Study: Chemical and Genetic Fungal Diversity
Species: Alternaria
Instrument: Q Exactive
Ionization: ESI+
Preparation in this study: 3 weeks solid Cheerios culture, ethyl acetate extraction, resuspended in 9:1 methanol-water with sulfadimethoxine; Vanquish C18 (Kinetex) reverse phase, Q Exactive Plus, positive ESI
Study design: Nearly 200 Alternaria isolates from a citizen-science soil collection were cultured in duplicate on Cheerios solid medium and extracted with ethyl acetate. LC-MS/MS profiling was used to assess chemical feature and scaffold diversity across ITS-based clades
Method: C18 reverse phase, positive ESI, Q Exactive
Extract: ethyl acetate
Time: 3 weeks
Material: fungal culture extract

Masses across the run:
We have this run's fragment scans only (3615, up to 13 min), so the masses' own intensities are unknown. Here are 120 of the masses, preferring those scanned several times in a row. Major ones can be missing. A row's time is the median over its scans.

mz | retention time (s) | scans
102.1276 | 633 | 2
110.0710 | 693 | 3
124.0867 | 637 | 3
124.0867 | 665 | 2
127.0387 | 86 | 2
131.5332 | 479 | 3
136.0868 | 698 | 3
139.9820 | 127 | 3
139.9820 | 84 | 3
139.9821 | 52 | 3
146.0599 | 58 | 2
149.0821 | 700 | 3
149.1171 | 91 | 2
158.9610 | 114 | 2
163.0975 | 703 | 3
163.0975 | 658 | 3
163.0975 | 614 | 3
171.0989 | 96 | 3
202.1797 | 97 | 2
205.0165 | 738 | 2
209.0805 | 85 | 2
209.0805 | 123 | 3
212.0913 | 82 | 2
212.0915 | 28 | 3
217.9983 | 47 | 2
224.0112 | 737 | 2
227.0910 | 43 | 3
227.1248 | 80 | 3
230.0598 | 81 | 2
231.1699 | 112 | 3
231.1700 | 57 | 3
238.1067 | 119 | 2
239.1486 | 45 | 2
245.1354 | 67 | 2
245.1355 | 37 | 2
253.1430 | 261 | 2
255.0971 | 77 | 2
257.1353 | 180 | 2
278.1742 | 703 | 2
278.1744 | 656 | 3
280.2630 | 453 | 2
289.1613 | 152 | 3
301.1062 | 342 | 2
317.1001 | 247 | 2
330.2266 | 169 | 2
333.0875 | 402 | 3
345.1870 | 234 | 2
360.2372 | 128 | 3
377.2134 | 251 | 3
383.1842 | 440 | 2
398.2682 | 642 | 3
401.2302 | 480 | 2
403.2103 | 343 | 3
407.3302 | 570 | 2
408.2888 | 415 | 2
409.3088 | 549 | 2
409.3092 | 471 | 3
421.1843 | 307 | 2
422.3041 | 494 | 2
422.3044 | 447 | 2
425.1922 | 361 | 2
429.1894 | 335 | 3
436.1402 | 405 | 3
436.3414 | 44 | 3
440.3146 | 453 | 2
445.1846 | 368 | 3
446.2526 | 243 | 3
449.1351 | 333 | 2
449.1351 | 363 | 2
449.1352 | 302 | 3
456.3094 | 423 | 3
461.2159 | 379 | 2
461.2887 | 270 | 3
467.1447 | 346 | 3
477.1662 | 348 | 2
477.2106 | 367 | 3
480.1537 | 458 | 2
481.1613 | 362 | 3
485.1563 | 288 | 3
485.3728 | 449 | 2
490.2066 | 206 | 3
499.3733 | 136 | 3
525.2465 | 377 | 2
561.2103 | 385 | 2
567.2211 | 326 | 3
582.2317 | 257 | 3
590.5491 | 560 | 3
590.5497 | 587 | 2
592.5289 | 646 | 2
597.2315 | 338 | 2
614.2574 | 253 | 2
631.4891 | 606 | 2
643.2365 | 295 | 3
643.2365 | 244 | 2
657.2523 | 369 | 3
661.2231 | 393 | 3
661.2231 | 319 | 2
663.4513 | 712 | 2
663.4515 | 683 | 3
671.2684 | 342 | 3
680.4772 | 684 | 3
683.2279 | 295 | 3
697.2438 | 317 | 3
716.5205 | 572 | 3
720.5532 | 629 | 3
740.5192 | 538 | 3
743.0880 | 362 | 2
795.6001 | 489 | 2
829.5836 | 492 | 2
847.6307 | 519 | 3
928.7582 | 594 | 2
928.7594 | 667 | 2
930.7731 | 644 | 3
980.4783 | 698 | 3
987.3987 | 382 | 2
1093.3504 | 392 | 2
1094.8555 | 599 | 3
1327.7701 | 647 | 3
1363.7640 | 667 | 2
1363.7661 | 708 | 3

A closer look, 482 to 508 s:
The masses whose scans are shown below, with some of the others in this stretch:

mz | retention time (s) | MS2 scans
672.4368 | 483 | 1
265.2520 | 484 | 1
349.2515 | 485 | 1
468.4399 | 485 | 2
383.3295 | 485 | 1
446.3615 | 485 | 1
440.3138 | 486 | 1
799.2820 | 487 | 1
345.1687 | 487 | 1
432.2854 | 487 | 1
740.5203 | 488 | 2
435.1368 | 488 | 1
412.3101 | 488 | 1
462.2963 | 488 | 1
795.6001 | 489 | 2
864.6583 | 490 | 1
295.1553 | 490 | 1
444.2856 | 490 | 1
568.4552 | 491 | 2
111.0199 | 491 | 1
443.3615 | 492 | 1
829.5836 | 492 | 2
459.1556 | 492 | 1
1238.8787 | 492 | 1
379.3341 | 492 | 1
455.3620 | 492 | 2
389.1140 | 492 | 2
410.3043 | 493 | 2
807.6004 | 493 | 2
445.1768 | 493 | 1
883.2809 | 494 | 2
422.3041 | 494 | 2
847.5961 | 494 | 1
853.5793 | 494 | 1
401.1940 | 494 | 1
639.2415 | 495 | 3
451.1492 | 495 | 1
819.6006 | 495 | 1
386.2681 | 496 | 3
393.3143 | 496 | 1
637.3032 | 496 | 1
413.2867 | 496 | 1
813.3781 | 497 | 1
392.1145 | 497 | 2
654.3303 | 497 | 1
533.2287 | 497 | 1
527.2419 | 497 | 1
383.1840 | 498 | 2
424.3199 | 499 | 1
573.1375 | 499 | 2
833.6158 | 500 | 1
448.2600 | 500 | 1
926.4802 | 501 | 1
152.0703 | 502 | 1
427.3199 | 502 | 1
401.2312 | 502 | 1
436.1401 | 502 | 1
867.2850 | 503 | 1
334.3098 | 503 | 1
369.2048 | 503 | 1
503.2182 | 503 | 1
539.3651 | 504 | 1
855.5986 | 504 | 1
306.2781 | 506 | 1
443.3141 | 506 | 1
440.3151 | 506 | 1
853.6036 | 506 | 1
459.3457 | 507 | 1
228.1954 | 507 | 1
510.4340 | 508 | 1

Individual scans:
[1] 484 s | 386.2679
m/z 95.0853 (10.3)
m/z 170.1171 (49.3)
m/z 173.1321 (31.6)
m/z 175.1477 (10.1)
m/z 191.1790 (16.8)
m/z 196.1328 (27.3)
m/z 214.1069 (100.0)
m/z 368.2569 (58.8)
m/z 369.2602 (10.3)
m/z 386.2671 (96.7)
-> Likely formula C24H35NO3 ([M+H]+, ion C24H36NO3+).
Peak assignments:
- 386.2671 C24H36NO3+ (precursor)
- 368.2569 C24H34NO2+ loss of H2O
- 196.1328 C11H18NO2+
- 191.1790 C14H23+
- 175.1477 C13H19+
- 173.1321 C13H17+
- 170.1171 C9H16NO2+
- 95.0853 C7H11+

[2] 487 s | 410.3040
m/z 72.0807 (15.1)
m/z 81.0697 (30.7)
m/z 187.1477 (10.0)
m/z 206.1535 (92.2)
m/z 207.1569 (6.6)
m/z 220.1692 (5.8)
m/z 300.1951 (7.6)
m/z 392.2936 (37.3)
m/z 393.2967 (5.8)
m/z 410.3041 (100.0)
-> The ion is C27H40NO2+.
Peak assignments:
- 410.3041 C27H40NO2+ (precursor)
- 392.2936 C27H38NO+ loss of H2O
- 300.1951 C19H26NO2+
- 220.1692 C14H22NO+
- 206.1535 C13H20NO+
- 187.1477 C14H19+
- 81.0697 C6H9+
- 72.0807 C4H10N+

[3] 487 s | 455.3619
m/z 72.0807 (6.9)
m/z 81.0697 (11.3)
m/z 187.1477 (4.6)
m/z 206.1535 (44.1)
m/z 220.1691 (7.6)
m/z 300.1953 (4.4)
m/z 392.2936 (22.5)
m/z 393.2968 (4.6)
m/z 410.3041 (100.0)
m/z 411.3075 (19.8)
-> Likely formula C29H46N2O2 ([M+H]+, ion C29H47N2O2+).
Structure candidates for C29H46N2O2 [M+H]+, most likely first:
- CC(C)C1CN(C2=CCC3(C)C(CCC4C3CCC3(C)C4CCC3C(C)N(C)C)C2=O)C1=O 0.23
- other 0.77
Peak assignments:
- 410.3041 C27H40NO2+ loss of C2H7N
- 392.2936 C27H38NO+
- 300.1953 C19H26NO2+
- 220.1691 C14H22NO+
- 206.1535 C13H20NO+
- 187.1477 C14H19+
- 81.0697 C6H9+
- 72.0807 C4H10N+

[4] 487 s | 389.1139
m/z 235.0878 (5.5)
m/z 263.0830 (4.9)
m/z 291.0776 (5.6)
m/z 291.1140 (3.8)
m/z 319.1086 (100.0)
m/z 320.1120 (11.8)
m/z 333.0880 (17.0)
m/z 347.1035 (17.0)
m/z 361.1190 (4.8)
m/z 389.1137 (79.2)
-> Reads as metal adduct ion.

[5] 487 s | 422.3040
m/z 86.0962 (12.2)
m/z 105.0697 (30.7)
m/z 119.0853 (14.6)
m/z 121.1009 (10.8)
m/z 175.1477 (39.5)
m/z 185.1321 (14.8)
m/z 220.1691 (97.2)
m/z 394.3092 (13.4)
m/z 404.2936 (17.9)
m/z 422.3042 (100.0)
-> Tentative composition C28H40NO2+.
Peak assignments:
- 422.3042 C28H40NO2+ (precursor)
- 404.2936 C28H38NO+ loss of H2O
- 394.3092 C27H40NO+ loss of CO
- 220.1691 C14H22NO+
- 185.1321 C14H17+
- 175.1477 C13H19+
- 121.1009 C9H13+
- 119.0853 C9H11+
- 105.0697 C8H9+
- 86.0962 C5H12N+

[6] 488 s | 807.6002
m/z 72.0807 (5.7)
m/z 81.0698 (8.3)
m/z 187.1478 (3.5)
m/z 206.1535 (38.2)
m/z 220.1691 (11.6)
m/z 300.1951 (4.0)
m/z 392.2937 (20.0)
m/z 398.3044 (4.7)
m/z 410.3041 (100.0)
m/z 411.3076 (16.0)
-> Small ions: 81.0698 C6H9+, 72.0807 C4H10N+. Formula: undetermined. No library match.

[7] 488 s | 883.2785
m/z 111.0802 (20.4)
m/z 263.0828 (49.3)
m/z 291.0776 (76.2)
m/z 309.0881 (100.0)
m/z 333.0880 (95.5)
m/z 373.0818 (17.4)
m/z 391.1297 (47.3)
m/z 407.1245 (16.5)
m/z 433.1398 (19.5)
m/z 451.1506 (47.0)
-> Small ions: 111.0802 C7H11O+. Formula: undetermined. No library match.

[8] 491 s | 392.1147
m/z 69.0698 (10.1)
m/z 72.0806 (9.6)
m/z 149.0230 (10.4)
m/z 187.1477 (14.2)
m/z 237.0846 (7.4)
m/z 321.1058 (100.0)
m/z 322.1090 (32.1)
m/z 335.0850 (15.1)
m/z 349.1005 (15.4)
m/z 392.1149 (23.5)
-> Small ions: 72.0806 C4H10N+, 69.0698 C5H9+. Formula: undetermined. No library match.

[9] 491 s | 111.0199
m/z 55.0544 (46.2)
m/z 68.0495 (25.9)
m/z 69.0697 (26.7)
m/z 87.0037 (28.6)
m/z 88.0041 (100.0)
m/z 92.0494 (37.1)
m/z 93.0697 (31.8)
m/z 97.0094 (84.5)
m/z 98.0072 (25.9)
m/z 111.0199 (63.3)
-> Formula: undetermined. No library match.

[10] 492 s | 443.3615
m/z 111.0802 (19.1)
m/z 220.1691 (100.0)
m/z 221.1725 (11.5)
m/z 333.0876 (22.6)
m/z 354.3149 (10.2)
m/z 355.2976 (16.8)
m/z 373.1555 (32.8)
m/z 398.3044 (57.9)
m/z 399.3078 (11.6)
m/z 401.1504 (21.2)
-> Tentative composition C28H47N2O2+.
Peak assignments:
- 398.3044 C26H40NO2+ loss of C2H7N
- 355.2976 C25H39O+ loss of C3H8N2O
- 354.3149 C25H40N+ loss of C3H7NO2
- 220.1691 C14H22NO+
- 111.0802 C7H11O+

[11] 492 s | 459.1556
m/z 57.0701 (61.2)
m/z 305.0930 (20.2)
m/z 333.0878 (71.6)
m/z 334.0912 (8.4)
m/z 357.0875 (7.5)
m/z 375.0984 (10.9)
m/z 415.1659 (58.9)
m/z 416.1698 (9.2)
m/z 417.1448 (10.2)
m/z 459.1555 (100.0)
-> Losses from the precursor: C2H2O to 417.1448, CO2 to 415.1659. Formula candidates: C24H28O7P+ 0.86. The first would be C24H27O7P as [M+H]+. Under C24H28O7P+: peaks explained: 417.1448 C22H26O6P+, 415.1659 C23H28O5P+, 375.0984 C19H20O6P+, 357.0875 C19H18O5P+, 333.0878 C17H18O5P+, 305.0930 C16H18O4P+, 57.0701 C4H9+. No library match.

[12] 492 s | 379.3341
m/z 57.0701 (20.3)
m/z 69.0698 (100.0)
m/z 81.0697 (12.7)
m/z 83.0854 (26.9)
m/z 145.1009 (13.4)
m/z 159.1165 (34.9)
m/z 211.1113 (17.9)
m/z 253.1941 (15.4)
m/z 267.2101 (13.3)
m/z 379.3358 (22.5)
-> Tentative composition C28H43+.
Structure candidates for C28H44O [M+H-H2O]+, most likely first:
- Ergosterol, CC(C)C(C)C=CC(C)C1CCC2C3=CC=C4CC(O)CCC4(C)C3CCC21C 0.13
- Vitamin D2, C=C1CCC(O)CC1=CC=C1CCCC2(C)C1CCC2C(C)C=CC(C)C(C)C 0.04
- other 0.83
Peak assignments:
- 379.3358 C28H43+ (precursor)
- 267.2101 C20H27+
- 253.1941 C19H25+
- 159.1165 C12H15+
- 145.1009 C11H13+
- 83.0854 C6H11+
- 81.0697 C6H9+
- 69.0698 C5H9+
- 57.0701 C4H9+

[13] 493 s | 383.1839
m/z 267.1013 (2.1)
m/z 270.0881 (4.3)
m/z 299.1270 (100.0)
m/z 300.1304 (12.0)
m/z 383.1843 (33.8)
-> Tentative composition C23H27O5+.
Peak assignments:
- 383.1843 C23H27O5+ (precursor)
- 299.1270 C18H19O4+ loss of C5H8O

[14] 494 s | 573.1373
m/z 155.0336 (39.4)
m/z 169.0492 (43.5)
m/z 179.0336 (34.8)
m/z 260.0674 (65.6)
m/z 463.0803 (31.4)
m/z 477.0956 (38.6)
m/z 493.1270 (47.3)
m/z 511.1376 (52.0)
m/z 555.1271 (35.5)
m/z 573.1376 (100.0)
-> [M+H]+ of C31H24O11; probably Xanthoquinodin A1, COC(=O)C12Oc3cc4c(c(O)c3C(O)=C1C(=O)CCC2O)C1C=CC2(C4)C(=O)c3cc(C)cc(O)c3C(O)=C2C1=O or a near isomer.
Structure candidates for C31H24O11 [M+H]+, most likely first:
- Xanthoquinodin A1, COC(=O)C12Oc3cc4c(c(O)c3C(O)=C1C(=O)CCC2O)C1C=CC2(C4)C(=O)c3cc(C)cc(O)c3C(O)=C2C1=O 0.32
- Xanthoquinodin B9, COC(=O)C12Oc3c(c(O)cc4c3C3C=CC5(C4)C(=O)c4cc(C)cc(O)c4C(O)=C5C3=O)C(O)=C1C(=O)CCC2O 0.05
- other 0.63
Peak assignments:
- 573.1376 C31H25O11+ (precursor)
- 555.1271 C31H23O10+ loss of H2O
- 511.1376 C30H23O8+ loss of CH2O3
- 493.1270 C30H21O7+ loss of CH4O4
- 477.0956 C29H17O7+
- 463.0803 C28H15O7+
- 260.0674 C14H12O5+•
- 179.0336 C9H7O4+
- 169.0492 C8H9O4+
- 155.0336 C7H7O4+

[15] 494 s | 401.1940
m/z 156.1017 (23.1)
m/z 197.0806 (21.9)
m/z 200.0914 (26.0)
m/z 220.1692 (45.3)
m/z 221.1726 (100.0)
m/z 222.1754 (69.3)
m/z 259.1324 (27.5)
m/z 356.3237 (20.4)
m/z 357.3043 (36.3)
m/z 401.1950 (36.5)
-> Small ions: 156.1017 C8H14NO2+. Formula: undetermined. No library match.

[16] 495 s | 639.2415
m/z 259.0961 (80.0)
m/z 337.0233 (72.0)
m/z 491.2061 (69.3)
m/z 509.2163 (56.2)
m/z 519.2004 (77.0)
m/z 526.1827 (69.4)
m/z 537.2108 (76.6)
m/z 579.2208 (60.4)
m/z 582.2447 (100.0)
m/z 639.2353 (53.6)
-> Losses from the precursor: C2H4O2 to 579.2208. Formula: undetermined. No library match.

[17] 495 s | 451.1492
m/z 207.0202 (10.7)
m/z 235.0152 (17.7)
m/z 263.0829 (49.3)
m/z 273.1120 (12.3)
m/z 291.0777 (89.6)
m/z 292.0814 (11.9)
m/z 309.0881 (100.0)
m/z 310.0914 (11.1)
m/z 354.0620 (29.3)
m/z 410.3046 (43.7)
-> Formula candidates: C19H28N2NaO7S+ 0.14. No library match.

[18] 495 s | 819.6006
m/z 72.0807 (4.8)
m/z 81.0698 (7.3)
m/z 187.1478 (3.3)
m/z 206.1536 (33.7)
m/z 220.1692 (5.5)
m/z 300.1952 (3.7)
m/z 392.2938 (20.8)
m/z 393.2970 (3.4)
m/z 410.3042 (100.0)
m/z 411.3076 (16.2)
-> Tentative composition C54H79N2O4+. This ion alone may not settle the call.
Peak assignments:
- 410.3042 C27H40NO2+
- 392.2938 C27H38NO+
- 220.1692 C14H22NO+
- 206.1536 C13H20NO+
- 81.0698 C6H9+
- 72.0807 C4H10N+

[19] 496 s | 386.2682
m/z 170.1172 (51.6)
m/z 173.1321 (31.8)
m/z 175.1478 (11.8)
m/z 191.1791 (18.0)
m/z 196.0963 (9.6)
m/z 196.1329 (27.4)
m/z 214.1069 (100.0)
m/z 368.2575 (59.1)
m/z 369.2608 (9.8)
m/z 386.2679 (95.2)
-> Likely formula C24H35NO3 ([M+H]+, ion C24H36NO3+).
Peak assignments:
- 386.2679 C24H36NO3+ (precursor)
- 368.2575 C24H34NO2+ loss of H2O
- 196.1329 C11H18NO2+
- 196.0963 C10H14NO3+
- 191.1791 C14H23+
- 175.1478 C13H19+
- 173.1321 C13H17+
- 170.1172 C9H16NO2+

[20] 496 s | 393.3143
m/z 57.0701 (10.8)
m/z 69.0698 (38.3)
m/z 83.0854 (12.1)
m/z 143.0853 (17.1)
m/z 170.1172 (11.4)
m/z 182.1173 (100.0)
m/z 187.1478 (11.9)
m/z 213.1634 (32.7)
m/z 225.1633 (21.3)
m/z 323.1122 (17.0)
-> The ion is C28H41O+. A better scan would help confirm this.
Peak assignments:
- 225.1633 C17H21+
- 213.1634 C16H21+
- 187.1478 C14H19+
- 143.0853 C11H11+
- 83.0854 C6H11+
- 69.0698 C5H9+
- 57.0701 C4H9+

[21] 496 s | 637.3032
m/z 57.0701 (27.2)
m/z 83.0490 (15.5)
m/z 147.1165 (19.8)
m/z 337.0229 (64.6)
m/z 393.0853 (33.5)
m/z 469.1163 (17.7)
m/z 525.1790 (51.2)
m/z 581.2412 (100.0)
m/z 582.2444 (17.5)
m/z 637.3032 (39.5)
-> Tentative composition C33H51O8P2+.
Peak assignments:
- 637.3032 C33H51O8P2+ (precursor)
- 581.2412 C29H43O8P2+ loss of C4H8
- 525.1790 C25H35O8P2+
- 469.1163 C21H27O8P2+
- 393.0853 C15H23O8P2+
- 337.0229 C11H15O8P2+
- 147.1165 C11H15+
- 83.0490 C5H7O+
- 57.0701 C4H9+

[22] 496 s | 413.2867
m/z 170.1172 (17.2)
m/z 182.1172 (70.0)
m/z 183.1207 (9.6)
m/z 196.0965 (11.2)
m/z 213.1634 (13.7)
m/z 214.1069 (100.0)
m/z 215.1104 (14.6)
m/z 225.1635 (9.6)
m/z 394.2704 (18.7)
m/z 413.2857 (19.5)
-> Tentative composition C26H38NO3+. What was isolated is the M+1 isotope of that ion.

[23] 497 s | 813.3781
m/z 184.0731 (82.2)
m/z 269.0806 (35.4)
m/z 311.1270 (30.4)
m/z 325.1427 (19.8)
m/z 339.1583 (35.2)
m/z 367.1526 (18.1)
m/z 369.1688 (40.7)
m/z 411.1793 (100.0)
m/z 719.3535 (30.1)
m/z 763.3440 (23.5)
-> Formula: undetermined. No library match.

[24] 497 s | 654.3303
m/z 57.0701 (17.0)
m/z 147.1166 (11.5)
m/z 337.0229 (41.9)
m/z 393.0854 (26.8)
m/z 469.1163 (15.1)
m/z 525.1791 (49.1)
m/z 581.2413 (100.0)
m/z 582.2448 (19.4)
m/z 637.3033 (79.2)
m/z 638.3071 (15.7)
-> [M+NH4]+ of C33H50O8P2; best candidate, uncertain: CC(C)(C)c1ccc(OP2(=O)OCC3(CO2)COP(=O)(Oc2ccc(C(C)(C)C)cc2C(C)(C)C)OC3)c(C(C)(C)C)c1.
Structure candidates for C33H50O8P2 [M+NH4]+, most likely first:
- CC(C)(C)c1ccc(OP2(=O)OCC3(CO2)COP(=O)(Oc2ccc(C(C)(C)C)cc2C(C)(C)C)OC3)c(C(C)(C)C)c1 0.64
- other 0.36
Peak assignments:
- 637.3033 C33H51O8P2+ loss of NH3
- 581.2413 C29H43O8P2+ loss of C4H11N
- 525.1791 C25H35O8P2+
- 469.1163 C21H27O8P2+
- 393.0854 C15H23O8P2+
- 337.0229 C11H15O8P2+
- 147.1166 C11H15+
- 57.0701 C4H9+

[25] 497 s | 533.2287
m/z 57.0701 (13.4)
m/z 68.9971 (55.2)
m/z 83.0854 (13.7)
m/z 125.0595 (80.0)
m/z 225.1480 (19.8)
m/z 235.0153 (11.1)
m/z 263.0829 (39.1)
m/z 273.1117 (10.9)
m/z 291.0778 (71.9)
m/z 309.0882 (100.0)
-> Small ions: 125.0595 C7H9O2+, 83.0854 C6H11+, 57.0701 C4H9+. Formula: undetermined. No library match.

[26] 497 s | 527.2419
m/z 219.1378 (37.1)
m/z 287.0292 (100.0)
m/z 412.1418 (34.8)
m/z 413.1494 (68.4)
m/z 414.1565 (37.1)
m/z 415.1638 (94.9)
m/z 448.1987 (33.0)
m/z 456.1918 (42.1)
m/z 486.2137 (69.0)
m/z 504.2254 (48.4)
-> Formula: undetermined. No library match.

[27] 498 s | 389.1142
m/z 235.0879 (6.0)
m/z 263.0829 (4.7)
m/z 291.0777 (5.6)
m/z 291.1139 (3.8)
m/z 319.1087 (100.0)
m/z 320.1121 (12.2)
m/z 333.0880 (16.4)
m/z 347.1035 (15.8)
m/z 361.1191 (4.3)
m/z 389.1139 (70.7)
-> Reads as metal adduct ion.

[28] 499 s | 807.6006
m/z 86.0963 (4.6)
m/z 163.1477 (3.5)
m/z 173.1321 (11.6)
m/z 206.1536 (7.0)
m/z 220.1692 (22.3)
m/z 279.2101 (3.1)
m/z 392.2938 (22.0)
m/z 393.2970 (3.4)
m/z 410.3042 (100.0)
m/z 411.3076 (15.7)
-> Tentative composition C56H80NaO2+. This ion alone may not settle the call. Much of the strong signal is not assigned to this ion.

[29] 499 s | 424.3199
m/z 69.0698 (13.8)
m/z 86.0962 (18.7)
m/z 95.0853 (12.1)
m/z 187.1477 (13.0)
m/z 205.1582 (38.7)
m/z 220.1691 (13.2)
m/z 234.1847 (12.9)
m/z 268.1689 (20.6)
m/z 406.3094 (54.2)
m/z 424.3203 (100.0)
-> Tentative composition C28H42NO2+.
Peak assignments:
- 424.3203 C28H42NO2+ (precursor)
- 406.3094 C28H40NO+ loss of H2O
- 268.1689 C18H22NO+
- 234.1847 C15H24NO+
- 220.1691 C14H22NO+
- 205.1582 C14H21O+
- 187.1477 C14H19+
- 95.0853 C7H11+
- 86.0962 C5H12N+
- 69.0698 C5H9+

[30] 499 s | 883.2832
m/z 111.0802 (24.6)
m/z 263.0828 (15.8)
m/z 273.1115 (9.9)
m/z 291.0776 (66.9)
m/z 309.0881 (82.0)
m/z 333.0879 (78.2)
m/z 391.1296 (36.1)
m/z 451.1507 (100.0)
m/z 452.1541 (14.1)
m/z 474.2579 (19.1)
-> Small ions: 111.0802 C7H11O+. Formula: undetermined. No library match.

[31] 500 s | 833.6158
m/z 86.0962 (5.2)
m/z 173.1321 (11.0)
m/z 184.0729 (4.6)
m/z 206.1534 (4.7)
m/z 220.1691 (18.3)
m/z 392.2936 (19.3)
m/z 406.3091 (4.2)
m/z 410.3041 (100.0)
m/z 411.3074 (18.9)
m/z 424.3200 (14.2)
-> Small ions: 173.1321 C13H17+, 86.0962 C5H12N+. Formula: undetermined. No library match.

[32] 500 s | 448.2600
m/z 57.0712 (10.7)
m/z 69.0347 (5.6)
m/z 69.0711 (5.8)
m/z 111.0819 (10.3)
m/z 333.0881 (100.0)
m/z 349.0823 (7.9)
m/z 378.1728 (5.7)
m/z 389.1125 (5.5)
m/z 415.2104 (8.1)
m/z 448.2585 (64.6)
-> Tentative composition C27H39KNO2+. This ion alone may not settle the call.

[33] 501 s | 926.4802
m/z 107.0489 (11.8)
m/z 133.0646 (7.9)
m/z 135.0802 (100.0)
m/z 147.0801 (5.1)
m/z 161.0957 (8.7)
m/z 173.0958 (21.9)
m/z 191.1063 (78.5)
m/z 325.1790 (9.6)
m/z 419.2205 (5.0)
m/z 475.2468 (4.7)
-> [M+NH4]+ of C57H64O10; best candidate, uncertain: CC(C)(c1ccc(OCC(O)COc2ccc(C(C)(C)c3ccc(OCC4CO4)cc3)cc2)cc1)c1ccc(OCC(O)COc2ccc(C(C)(C)c3ccc(OCC4CO4)cc3)cc2)cc1.
Structure candidates for C57H64O10 [M+NH4]+, most likely first:
- CC(C)(c1ccc(OCC(O)COc2ccc(C(C)(C)c3ccc(OCC4CO4)cc3)cc2)cc1)c1ccc(OCC(O)COc2ccc(C(C)(C)c3ccc(OCC4CO4)cc3)cc2)cc1 0.65
- other 0.35
Peak assignments:
- 475.2468 C30H35O5+
- 419.2205 C27H31O4+
- 325.1790 C21H25O3+
- 191.1063 C12H15O2+
- 173.0958 C12H13O+
- 161.0957 C11H13O+
- 147.0801 C10H11O+
- 135.0802 C9H11O+
- 133.0646 C9H9O+
- 107.0489 C7H7O+

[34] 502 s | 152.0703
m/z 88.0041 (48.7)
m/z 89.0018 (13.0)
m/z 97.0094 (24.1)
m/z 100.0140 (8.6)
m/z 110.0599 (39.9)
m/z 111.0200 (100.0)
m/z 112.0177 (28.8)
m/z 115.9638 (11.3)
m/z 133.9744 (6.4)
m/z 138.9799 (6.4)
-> Tentative composition C8H10NO2+. Much of the strong signal is not assigned to this ion.

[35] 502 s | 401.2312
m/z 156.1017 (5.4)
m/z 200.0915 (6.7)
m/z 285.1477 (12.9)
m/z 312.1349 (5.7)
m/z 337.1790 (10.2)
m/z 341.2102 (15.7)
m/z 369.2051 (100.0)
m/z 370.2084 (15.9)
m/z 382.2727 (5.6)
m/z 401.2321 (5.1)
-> Likely formula C24H32O5 ([M+H]+, ion C24H33O5+).
Structure candidates, most likely first:
- Mexrenoic acid, COC(=O)C1CC2=CC(=O)CCC2(C)C2CCC3(C)C(CCC3(O)CCC(=O)O)C12 as [M+H-H2O]+ 0.10
- Mexrenone, COC(=O)C1CC2=CC(=O)CCC2(C)C2CCC3(C)C(CCC34CCC(=O)O4)C12 as [M+H]+ 0.06
- other 0.84
Peak assignments:
- 401.2321 C24H33O5+ (precursor)
- 369.2051 C23H29O4+ loss of CH4O
- 341.2102 C22H29O3+ loss of C2H4O2
- 337.1790 C22H25O3+
- 285.1477 C18H21O3+

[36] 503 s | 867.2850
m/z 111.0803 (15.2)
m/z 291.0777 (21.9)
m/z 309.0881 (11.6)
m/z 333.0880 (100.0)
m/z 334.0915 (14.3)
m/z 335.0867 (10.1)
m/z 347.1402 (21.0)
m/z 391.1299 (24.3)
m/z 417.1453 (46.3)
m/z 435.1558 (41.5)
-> Small ions: 111.0803 C7H11O+. Formula: undetermined. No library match.

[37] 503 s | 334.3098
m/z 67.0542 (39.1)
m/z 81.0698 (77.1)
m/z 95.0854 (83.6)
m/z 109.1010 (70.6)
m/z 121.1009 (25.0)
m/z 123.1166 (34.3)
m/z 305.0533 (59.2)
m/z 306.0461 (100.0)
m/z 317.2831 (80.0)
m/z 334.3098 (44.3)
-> The ion is C22H40NO+.
Peak assignments:
- 334.3098 C22H40NO+ (precursor)
- 317.2831 C22H37O+ loss of NH3
- 123.1166 C9H15+
- 121.1009 C9H13+
- 109.1010 C8H13+
- 95.0854 C7H11+
- 81.0698 C6H9+
- 67.0542 C5H7+

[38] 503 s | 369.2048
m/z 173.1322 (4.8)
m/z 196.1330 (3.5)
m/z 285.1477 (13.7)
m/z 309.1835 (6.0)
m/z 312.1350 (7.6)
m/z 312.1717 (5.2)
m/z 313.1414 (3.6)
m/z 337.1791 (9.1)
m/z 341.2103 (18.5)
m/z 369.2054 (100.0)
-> Tentative composition C23H29O4+. This ion alone may not settle the call.
Peak assignments:
- 369.2054 C23H29O4+ (precursor)
- 341.2103 C22H29O3+ loss of CO
- 337.1791 C22H25O3+ loss of CH4O
- 313.1414 C19H21O4+ loss of C4H8
- 312.1717 C20H24O3+•
- 312.1350 C19H20O4+•
- 309.1835 C21H25O2+ loss of C2H4O2
- 285.1477 C18H21O3+ loss of C5H8O
- 173.1322 C13H17+

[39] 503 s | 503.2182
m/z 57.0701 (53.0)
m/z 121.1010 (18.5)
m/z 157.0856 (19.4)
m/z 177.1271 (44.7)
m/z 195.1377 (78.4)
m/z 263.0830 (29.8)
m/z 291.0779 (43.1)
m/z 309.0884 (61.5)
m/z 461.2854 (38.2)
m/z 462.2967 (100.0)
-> Small ions: 157.0856 C8H13O3+, 121.1010 C9H13+, 57.0701 C4H9+. Formula: undetermined. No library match.

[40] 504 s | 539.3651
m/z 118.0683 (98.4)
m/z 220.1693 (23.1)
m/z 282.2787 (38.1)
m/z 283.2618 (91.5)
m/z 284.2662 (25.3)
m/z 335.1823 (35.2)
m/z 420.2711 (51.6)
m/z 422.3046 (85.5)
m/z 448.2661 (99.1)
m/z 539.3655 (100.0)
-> Formula candidates: C33H51N2O2S+ 0.46. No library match.

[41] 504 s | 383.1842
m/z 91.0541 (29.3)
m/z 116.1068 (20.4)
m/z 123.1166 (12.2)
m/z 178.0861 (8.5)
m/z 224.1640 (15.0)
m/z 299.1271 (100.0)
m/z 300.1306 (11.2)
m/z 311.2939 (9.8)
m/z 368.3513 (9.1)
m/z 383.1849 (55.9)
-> Likely formula C23H26O5 ([M+H]+, ion C23H27O5+). A better scan would help confirm this.
Peak assignments:
- 383.1849 C23H27O5+ (precursor)
- 299.1271 C18H19O4+ loss of C5H8O
- 123.1166 C9H15+
- 91.0541 C7H7+

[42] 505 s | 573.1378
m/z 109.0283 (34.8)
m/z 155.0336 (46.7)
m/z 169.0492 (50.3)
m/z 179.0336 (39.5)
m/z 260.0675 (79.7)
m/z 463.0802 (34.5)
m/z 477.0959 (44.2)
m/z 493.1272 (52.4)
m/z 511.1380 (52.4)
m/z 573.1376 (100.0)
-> [M+H]+ of C31H24O11; probably Xanthoquinodin A1, COC(=O)C12Oc3cc4c(c(O)c3C(O)=C1C(=O)CCC2O)C1C=CC2(C4)C(=O)c3cc(C)cc(O)c3C(O)=C2C1=O or a near isomer.
Structure candidates for C31H24O11 [M+H]+, most likely first:
- Xanthoquinodin A1, COC(=O)C12Oc3cc4c(c(O)c3C(O)=C1C(=O)CCC2O)C1C=CC2(C4)C(=O)c3cc(C)cc(O)c3C(O)=C2C1=O 0.32
- Xanthoquinodin B9, COC(=O)C12Oc3c(c(O)cc4c3C3C=CC5(C4)C(=O)c4cc(C)cc(O)c4C(O)=C5C3=O)C(O)=C1C(=O)CCC2O 0.05
- other 0.63
Peak assignments:
- 573.1376 C31H25O11+ (precursor)
- 511.1380 C30H23O8+ loss of CH2O3
- 493.1272 C30H21O7+ loss of CH4O4
- 477.0959 C29H17O7+
- 463.0802 C28H15O7+
- 260.0675 C14H12O5+•
- 179.0336 C9H7O4+
- 169.0492 C8H9O4+
- 155.0336 C7H7O4+
- 109.0283 C6H5O2+

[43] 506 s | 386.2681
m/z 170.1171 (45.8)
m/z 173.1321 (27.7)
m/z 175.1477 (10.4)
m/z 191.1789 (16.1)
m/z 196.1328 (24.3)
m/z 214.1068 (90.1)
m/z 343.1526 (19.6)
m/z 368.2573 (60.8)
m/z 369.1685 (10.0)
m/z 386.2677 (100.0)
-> Likely formula C24H35NO3 ([M+H]+, ion C24H36NO3+).
Peak assignments:
- 386.2677 C24H36NO3+ (precursor)
- 368.2573 C24H34NO2+ loss of H2O
- 196.1328 C11H18NO2+
- 191.1789 C14H23+
- 175.1477 C13H19+
- 173.1321 C13H17+
- 170.1171 C9H16NO2+

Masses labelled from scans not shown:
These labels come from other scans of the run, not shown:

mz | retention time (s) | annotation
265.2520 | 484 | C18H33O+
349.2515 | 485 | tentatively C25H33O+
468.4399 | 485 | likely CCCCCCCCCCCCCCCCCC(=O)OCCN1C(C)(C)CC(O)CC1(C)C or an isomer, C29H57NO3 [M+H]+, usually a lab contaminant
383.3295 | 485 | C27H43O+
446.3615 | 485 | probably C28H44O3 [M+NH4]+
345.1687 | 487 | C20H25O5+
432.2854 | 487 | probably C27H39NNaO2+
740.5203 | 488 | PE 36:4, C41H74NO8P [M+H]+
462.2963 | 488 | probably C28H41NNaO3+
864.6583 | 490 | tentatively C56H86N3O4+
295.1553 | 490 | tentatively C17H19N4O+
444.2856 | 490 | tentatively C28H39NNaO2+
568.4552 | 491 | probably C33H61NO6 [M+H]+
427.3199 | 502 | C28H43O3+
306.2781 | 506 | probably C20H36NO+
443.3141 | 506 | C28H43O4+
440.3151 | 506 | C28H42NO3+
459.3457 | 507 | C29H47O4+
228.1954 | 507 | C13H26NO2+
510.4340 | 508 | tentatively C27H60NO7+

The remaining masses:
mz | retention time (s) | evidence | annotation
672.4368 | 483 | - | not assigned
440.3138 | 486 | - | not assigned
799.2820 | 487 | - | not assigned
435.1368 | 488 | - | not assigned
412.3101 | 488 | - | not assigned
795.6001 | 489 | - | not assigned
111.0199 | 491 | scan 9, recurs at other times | not assigned (perhaps background, or a peak's tail)
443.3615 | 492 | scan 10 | tentatively C28H47N2O2+
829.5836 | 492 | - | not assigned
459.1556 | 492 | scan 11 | not assigned
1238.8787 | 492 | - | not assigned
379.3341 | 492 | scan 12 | tentatively C28H43+
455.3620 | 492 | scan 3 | probably C29H46N2O2 [M+H]+
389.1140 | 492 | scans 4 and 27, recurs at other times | probably a metal adduct ion (perhaps background, or a peak's tail)
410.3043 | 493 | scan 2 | C27H40NO2+
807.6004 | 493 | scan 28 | tentatively C56H80NaO2+ (the spectrum may be mixed)
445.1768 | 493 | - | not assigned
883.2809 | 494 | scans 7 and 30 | not assigned
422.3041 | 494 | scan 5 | tentatively C28H40NO2+
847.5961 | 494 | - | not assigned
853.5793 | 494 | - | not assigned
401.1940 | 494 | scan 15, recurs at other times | not assigned (perhaps background, or a peak's tail)
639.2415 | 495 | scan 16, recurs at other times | not assigned (perhaps background, or a peak's tail)
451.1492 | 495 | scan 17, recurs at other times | not assigned (perhaps background, or a peak's tail)
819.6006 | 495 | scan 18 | tentatively C54H79N2O4+
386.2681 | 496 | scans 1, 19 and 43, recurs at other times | probably C24H35NO3 [M+H]+ (perhaps background, or a peak's tail)
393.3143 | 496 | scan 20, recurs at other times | probably C28H41O+ (perhaps background, or a peak's tail)
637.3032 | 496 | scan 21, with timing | probably [M+H]+ of the molecule that gives 654.3303 (C33H50O8P2), usually a lab contaminant
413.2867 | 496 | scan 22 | perhaps an isotope peak of C26H38NO3+
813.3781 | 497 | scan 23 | not assigned
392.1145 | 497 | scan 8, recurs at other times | not assigned (perhaps background, or a peak's tail)
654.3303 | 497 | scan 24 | tentatively CC(C)(C)c1ccc(OP2(=O)OCC3(CO2)COP(=O)(Oc2ccc(C(C)(C)C)cc2C(C)(C)C)OC3)c(C(C)(C)C)c1, C33H50O8P2 [M+NH4]+, usually a lab contaminant
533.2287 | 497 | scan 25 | not assigned
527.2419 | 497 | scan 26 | not assigned
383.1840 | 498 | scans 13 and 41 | probably C23H26O5 [M+H]+
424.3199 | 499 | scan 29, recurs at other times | tentatively C28H42NO2+ (perhaps background, or a peak's tail)
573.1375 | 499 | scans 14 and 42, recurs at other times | likely Xanthoquinodin A1 or an isomer, C31H24O11 [M+H]+ (perhaps background, or a peak's tail)
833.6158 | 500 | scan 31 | not assigned
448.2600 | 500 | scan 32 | tentatively C27H39KNO2+
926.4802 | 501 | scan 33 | tentatively CC(C)(c1ccc(OCC(O)COc2ccc(C(C)(C)c3ccc(OCC4CO4)cc3)cc2)cc1)c1ccc(OCC(O)COc2ccc(C(C)(C)c3ccc(OCC4CO4)cc3)cc2)cc1, C57H64O10 [M+NH4]+, usually a lab contaminant
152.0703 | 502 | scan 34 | tentatively C8H10NO2+ (the spectrum may be mixed)
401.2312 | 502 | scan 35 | probably C24H32O5 [M+H]+
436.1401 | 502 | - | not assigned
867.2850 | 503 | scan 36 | not assigned
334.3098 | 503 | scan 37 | C22H40NO+
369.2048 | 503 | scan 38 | tentatively C23H29O4+
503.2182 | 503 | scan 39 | not assigned
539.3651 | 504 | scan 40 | not assigned
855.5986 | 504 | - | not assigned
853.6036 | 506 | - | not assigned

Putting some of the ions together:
- At 497 s, 2 masses probably come from one molecule, tentatively CC(C)(C)c1ccc(OP2(=O)OCC3(CO2)COP(=O)(Oc2ccc(C(C)(C)C)cc2C(C)(C)C)OC3)c(C(C)(C)C)c1 (C33H50O8P2), usually a lab contaminant: 654.3303 [M+NH4]+ and 637.3032 [M+H]+.